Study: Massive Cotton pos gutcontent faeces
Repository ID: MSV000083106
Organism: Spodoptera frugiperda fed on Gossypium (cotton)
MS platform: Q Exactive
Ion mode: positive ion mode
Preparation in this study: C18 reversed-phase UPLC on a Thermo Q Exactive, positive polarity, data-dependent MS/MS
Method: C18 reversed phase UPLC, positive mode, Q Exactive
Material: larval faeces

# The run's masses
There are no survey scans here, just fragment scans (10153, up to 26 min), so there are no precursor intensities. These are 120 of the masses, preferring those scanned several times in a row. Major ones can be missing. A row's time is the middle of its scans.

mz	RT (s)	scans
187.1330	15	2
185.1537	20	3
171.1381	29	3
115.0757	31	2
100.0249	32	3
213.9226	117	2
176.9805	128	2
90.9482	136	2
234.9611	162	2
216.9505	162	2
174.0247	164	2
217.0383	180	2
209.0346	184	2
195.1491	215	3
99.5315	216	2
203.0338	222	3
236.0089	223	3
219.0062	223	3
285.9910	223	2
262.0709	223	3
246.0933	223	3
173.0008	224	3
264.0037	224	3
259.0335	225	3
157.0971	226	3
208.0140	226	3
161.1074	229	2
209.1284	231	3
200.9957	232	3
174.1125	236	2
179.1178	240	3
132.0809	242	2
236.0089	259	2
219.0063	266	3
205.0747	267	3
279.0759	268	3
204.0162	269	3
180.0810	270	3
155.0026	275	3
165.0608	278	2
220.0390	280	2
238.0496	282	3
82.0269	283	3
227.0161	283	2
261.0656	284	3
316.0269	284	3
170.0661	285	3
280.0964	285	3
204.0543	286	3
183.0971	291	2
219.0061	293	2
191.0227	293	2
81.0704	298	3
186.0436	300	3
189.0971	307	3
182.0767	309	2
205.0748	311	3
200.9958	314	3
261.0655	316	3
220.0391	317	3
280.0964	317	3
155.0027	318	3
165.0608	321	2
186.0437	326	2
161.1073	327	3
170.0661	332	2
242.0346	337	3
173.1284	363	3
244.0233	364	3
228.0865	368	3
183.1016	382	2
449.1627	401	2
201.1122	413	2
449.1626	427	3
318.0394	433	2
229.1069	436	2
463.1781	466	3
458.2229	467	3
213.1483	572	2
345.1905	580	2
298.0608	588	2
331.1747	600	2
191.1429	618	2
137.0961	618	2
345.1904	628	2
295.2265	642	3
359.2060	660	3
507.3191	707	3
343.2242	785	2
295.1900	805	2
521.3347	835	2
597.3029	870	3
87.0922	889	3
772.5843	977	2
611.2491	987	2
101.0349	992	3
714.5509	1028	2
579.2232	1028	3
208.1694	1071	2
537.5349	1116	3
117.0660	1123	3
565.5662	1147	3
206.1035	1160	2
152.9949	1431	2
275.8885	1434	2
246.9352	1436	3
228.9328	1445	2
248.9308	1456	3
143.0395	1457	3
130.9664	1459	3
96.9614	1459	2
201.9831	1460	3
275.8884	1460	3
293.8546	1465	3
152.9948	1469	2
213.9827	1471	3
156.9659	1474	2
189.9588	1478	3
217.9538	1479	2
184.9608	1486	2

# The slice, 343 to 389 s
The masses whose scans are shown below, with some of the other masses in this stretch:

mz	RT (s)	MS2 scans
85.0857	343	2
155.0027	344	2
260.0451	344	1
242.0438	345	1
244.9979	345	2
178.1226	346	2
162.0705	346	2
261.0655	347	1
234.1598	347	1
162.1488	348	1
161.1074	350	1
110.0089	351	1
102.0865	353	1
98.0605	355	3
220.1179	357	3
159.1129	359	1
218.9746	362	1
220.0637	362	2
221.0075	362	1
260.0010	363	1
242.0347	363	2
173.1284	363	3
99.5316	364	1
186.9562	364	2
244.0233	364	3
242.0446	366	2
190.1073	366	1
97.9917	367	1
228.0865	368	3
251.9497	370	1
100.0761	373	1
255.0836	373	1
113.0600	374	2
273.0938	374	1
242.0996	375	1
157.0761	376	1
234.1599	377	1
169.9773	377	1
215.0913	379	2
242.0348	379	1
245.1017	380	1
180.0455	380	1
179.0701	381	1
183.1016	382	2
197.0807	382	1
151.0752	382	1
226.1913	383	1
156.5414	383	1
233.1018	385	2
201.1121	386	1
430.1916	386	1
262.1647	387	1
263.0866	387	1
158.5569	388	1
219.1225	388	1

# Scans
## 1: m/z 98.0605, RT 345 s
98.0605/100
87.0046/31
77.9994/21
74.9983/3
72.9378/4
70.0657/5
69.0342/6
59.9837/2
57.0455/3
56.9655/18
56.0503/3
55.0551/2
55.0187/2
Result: Precursor loses CO to 70.0657, C2H2O to 56.0503. Low-mass fragments fit 70.0657 C4H8N+, 69.0342 C4H5O+, 57.0455 C2H5N2+. Often a marker: 70.0657 (proline immonium); isomers are possible.

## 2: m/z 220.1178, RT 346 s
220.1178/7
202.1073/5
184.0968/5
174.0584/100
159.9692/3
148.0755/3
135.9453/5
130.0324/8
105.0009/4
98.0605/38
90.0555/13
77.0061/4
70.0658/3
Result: Composition C9H18NO5+; not identified further.

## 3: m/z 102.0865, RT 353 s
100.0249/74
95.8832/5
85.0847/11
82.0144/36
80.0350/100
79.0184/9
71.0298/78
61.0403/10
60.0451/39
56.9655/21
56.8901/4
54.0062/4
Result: Unknown.

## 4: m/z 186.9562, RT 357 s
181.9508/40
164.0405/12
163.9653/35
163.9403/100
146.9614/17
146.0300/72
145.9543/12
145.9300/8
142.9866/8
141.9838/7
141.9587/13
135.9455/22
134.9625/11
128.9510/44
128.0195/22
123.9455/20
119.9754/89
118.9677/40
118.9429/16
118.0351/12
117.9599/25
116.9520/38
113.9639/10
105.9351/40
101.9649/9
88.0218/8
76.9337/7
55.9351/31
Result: Likely inorganic or metal-containing ion. This scan alone may not settle the call.

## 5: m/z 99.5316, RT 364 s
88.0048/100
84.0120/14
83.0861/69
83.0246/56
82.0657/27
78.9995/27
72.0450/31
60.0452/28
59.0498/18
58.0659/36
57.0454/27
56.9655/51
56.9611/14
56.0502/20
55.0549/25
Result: Not annotated.

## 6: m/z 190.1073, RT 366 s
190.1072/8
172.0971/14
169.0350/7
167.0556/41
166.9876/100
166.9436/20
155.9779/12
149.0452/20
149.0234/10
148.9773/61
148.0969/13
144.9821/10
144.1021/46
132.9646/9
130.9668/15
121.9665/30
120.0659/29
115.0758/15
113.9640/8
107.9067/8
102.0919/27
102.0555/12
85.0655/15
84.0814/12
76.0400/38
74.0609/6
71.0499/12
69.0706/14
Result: Composition C8H16NO4+; not identified further. Some main peaks are unassigned, so the spectrum may be mixed.

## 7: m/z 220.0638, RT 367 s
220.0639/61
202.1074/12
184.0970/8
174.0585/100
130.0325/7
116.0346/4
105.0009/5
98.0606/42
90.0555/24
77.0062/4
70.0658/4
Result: Likely formula C8H13NO4S ([M+H]+, ion C8H14NO4S+).
Peak formulas, by exact mass:
  m/z 77.0062 C2H5OS+
  m/z 90.0555 C3H8NO2+
  m/z 98.0606 C5H8NO+
  m/z 105.0009 C3H5O2S+
  m/z 116.0346 C4H6NO3+
  m/z 130.0325 C5H8NOS+ loss of C3H6O3
  m/z 174.0585 C7H12NO2S+ loss of CH2O2
  m/z 220.0639 C8H14NO4S+ (precursor)

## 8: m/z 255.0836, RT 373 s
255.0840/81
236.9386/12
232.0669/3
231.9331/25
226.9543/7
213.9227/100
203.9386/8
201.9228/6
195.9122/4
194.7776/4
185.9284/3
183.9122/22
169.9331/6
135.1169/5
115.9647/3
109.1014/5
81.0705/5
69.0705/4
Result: Composition C10H16NaO6+; not identified further. This ion alone may not settle the call. Some main peaks are unassigned, so the spectrum may be mixed.

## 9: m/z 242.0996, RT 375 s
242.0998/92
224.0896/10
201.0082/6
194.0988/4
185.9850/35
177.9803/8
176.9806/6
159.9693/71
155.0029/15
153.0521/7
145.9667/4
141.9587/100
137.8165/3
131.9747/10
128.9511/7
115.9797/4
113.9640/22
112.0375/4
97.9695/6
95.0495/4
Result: Composition C9H17NNaO5+; not identified further. This ion alone may not settle the call. Some main peaks are unassigned, so the spectrum may be mixed.

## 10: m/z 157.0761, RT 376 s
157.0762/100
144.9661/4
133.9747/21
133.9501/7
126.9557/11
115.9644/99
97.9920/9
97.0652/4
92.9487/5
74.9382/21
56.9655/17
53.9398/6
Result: Best ion formula, uncertain: C10H9N2+. The call may need more than this one scan. Some main peaks are unassigned, so the spectrum may be mixed.

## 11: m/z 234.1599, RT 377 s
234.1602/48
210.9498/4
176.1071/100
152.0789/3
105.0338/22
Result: Formula candidates: C13H20N3O+, score 0.81. If right, neutral C13H19N3O, [M+H]+. If C13H20N3O+: assigned ions: 176.1071 C11H14NO+, 105.0338 C7H5O+.

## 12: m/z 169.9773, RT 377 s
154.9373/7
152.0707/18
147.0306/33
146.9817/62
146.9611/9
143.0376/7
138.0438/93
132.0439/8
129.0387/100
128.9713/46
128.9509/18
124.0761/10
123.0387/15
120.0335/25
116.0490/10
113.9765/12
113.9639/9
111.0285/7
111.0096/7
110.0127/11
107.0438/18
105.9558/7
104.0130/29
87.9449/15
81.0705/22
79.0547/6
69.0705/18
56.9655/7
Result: Likely inorganic or metal-containing ion. This scan alone may not settle the call.

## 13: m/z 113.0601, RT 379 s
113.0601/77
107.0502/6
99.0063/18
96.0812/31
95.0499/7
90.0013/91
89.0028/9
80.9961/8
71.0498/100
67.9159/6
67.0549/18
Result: Precursor loses C2H2O to 71.0498, CH2O2 to 67.0549. Low-mass fragments fit 95.0499 C6H7O+, 71.0498 C4H7O+, 67.0549 C5H7+.

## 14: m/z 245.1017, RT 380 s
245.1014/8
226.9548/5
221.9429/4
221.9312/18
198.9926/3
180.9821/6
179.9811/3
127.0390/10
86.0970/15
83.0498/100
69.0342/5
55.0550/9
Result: Precursor loses C6H10O5 to 83.0498. Low-mass fragments fit 127.0390 C6H7O3+, 86.0970 C5H12N+, 83.0498 C5H7O+, 69.0342 C4H5O+, 55.0550 C4H7+.

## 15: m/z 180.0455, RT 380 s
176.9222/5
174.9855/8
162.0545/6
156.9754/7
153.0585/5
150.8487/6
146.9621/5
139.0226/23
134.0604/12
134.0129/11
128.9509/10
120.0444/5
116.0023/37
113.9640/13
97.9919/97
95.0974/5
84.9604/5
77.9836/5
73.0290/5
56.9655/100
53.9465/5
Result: Likely calcium adduct ion: CaC6H10N3O+.

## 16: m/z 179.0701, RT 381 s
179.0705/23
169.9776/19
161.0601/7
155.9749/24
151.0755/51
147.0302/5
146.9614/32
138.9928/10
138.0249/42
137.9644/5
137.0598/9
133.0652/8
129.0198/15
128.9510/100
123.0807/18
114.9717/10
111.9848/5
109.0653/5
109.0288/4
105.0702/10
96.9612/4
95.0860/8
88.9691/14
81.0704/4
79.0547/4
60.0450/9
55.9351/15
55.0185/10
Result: Best ion formula, uncertain: C10H11O3+. Some main peaks are unassigned, so the spectrum may be mixed.

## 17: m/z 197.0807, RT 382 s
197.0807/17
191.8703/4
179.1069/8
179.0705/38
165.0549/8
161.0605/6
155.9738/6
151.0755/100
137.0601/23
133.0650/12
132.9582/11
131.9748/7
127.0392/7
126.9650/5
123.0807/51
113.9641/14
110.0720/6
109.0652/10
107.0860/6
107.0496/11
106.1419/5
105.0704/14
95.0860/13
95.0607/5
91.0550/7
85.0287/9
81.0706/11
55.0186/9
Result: Composition C10H13O4+; not identified further.
Peak formulas, by exact mass:
  m/z 55.0186 C3H3O+
  m/z 81.0706 C6H9+
  m/z 85.0287 C4H5O2+
  m/z 91.0550 C7H7+
  m/z 95.0860 C7H11+
  m/z 105.0704 C8H9+ loss of C2H4O4
  m/z 107.0496 C7H7O+ loss of C3H6O3
  m/z 107.0860 C8H11+ loss of C2H2O4
  m/z 109.0652 C7H9O+ loss of C3H4O3
  m/z 123.0807 C8H11O+ loss of C2H2O3
  m/z 127.0392 C6H7O3+ loss of C4H6O
  m/z 133.0650 C9H9O+ loss of CH2O2 + H2O
  m/z 137.0601 C8H9O2+ loss of C2H4O2
  m/z 151.0755 C9H11O2+ loss of CH2O2
  m/z 161.0605 C10H9O2+ loss of 2 H2O
  m/z 165.0549 C9H9O3+ loss of CH4O
  m/z 179.0705 C10H11O3+ loss of H2O
  m/z 197.0807 C10H13O4+ (precursor)

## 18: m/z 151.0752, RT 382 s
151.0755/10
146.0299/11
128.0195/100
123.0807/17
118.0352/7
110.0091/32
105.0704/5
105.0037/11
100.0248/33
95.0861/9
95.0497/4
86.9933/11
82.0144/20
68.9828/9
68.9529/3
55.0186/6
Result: Best ion formula, uncertain: C9H11O2+. Some main peaks are unassigned, so the spectrum may be mixed.

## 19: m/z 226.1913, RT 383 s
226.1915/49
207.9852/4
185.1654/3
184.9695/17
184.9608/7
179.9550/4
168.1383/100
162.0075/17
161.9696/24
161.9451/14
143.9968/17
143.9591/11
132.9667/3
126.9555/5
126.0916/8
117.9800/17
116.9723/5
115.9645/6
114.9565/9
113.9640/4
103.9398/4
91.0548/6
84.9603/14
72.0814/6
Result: Low-mass fragments fit 126.0916 C7H12NO+, 72.0814 C4H10N+. Formula candidates: C12H24N3O+, score 0.16.

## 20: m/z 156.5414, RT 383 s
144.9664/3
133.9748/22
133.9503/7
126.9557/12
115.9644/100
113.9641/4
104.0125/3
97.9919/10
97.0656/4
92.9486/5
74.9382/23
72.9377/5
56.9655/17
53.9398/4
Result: Likely inorganic or metal-containing ion.

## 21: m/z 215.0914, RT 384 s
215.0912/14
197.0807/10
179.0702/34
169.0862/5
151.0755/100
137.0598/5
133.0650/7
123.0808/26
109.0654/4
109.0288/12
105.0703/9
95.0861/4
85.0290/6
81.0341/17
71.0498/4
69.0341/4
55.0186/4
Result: Composition C10H15O5+; not identified further.
Peak formulas, by exact mass:
  m/z 55.0186 C3H3O+
  m/z 71.0498 C4H7O+
  m/z 81.0341 C5H5O+
  m/z 85.0290 C4H5O2+
  m/z 95.0861 C7H11+
  m/z 105.0703 C8H9+
  m/z 109.0288 C6H5O2+
  m/z 123.0808 C8H11O+ loss of C2H4O4
  m/z 133.0650 C9H9O+
  m/z 137.0598 C8H9O2+ loss of C2H6O3
  m/z 151.0755 C9H11O2+ loss of CH2O2 + H2O
  m/z 169.0862 C9H13O3+ loss of CH2O2
  m/z 179.0702 C10H11O3+ loss of 2 H2O
  m/z 197.0807 C10H13O4+ loss of H2O
  m/z 215.0912 C10H15O5+ (precursor)

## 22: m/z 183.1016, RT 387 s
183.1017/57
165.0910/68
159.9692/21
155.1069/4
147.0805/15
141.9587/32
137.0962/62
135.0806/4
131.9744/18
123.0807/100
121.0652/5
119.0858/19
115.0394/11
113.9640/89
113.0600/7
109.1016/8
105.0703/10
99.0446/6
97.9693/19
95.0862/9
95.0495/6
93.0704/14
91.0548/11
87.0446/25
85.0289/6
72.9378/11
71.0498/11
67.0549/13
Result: Composition C10H15O3+; not identified further.
Peak formulas, by exact mass:
  m/z 67.0549 C5H7+
  m/z 71.0498 C4H7O+
  m/z 85.0289 C4H5O2+ loss of C6H10O
  m/z 87.0446 C4H7O2+ loss of C6H8O
  m/z 91.0548 C7H7+ loss of C3H8O3
  m/z 93.0704 C7H9+ loss of C3H6O3
  m/z 95.0495 C6H7O+ loss of C4H8O2
  m/z 95.0862 C7H11+ loss of C3H4O3
  m/z 99.0446 C5H7O2+ loss of C5H8O
  m/z 105.0703 C8H9+ loss of C2H6O3
  m/z 109.1016 C8H13+ loss of C2H2O3
  m/z 113.0600 C6H9O2+ loss of C4H6O
  m/z 115.0394 C5H7O3+ loss of C5H8
  m/z 119.0858 C9H11+ loss of CH2O2 + H2O
  m/z 121.0652 C8H9O+ loss of C2H6O2
  m/z 123.0807 C8H11O+ loss of C2H4O2
  m/z 135.0806 C9H11O+ loss of CH4O2
  m/z 137.0962 C9H13O+ loss of CH2O2
  m/z 147.0805 C10H11O+ loss of 2 H2O
  m/z 155.1069 C9H15O2+ loss of CO
  m/z 165.0910 C10H13O2+ loss of H2O
  m/z 183.1017 C10H15O3+ (precursor)

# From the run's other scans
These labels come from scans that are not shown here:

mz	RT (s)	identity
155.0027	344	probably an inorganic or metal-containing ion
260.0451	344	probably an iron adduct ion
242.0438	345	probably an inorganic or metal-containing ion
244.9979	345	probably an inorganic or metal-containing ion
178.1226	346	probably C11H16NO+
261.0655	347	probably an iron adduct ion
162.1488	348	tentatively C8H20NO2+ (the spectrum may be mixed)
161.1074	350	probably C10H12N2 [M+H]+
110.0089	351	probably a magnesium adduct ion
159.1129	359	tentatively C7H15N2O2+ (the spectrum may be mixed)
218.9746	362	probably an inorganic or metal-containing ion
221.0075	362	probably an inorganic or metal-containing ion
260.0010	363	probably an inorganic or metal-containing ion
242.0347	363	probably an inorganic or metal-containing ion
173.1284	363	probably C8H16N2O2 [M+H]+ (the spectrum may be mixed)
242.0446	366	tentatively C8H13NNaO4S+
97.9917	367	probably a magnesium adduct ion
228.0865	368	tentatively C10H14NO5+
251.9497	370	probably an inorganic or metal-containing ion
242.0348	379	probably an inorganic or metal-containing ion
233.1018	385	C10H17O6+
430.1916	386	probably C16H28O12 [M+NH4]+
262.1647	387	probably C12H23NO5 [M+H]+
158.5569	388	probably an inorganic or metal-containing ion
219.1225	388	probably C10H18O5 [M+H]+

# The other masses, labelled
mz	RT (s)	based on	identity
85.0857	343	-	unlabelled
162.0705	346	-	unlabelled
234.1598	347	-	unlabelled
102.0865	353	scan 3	unlabelled
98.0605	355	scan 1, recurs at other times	unlabelled (perhaps background, or a peak's tail)
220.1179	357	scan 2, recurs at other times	probably C9H18NO5+ (perhaps background, or a peak's tail)
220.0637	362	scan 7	probably C8H13NO4S [M+H]+
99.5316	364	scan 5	unlabelled
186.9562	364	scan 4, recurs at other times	probably an inorganic or metal-containing ion (perhaps background, or a peak's tail)
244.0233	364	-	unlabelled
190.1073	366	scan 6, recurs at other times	probably C8H16NO4+ (the spectrum may be mixed) (perhaps background, or a peak's tail)
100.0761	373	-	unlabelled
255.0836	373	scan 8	probably C10H16NaO6+ (the spectrum may be mixed)
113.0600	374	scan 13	unlabelled
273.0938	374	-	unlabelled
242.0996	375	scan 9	probably C9H17NNaO5+ (the spectrum may be mixed)
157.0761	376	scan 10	tentatively C10H9N2+ (the spectrum may be mixed)
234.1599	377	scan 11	unlabelled
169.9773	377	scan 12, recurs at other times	probably an inorganic or metal-containing ion (perhaps background, or a peak's tail)
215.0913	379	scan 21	C10H15O5+
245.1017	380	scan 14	unlabelled
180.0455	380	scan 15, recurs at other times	probably a calcium adduct ion (perhaps background, or a peak's tail)
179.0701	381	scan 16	tentatively C10H11O3+ (the spectrum may be mixed)
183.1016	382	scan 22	C10H15O3+
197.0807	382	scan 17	C10H13O4+
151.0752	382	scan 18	tentatively C9H11O2+ (the spectrum may be mixed)
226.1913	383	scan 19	unlabelled
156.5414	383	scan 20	probably an inorganic or metal-containing ion
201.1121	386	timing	probably [M+H-H2O]+ of the molecule that gives 219.1225 (C10H18O5)
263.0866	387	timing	probably [M+2Na-H]+ of the molecule that gives 219.1225 (C10H18O5)

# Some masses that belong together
- At 388 s, 3 masses probably come from one molecule, C10H18O5: 219.1225 [M+H]+, 201.1121 [M+H-H2O]+ and 263.0866 [M+2Na-H]+.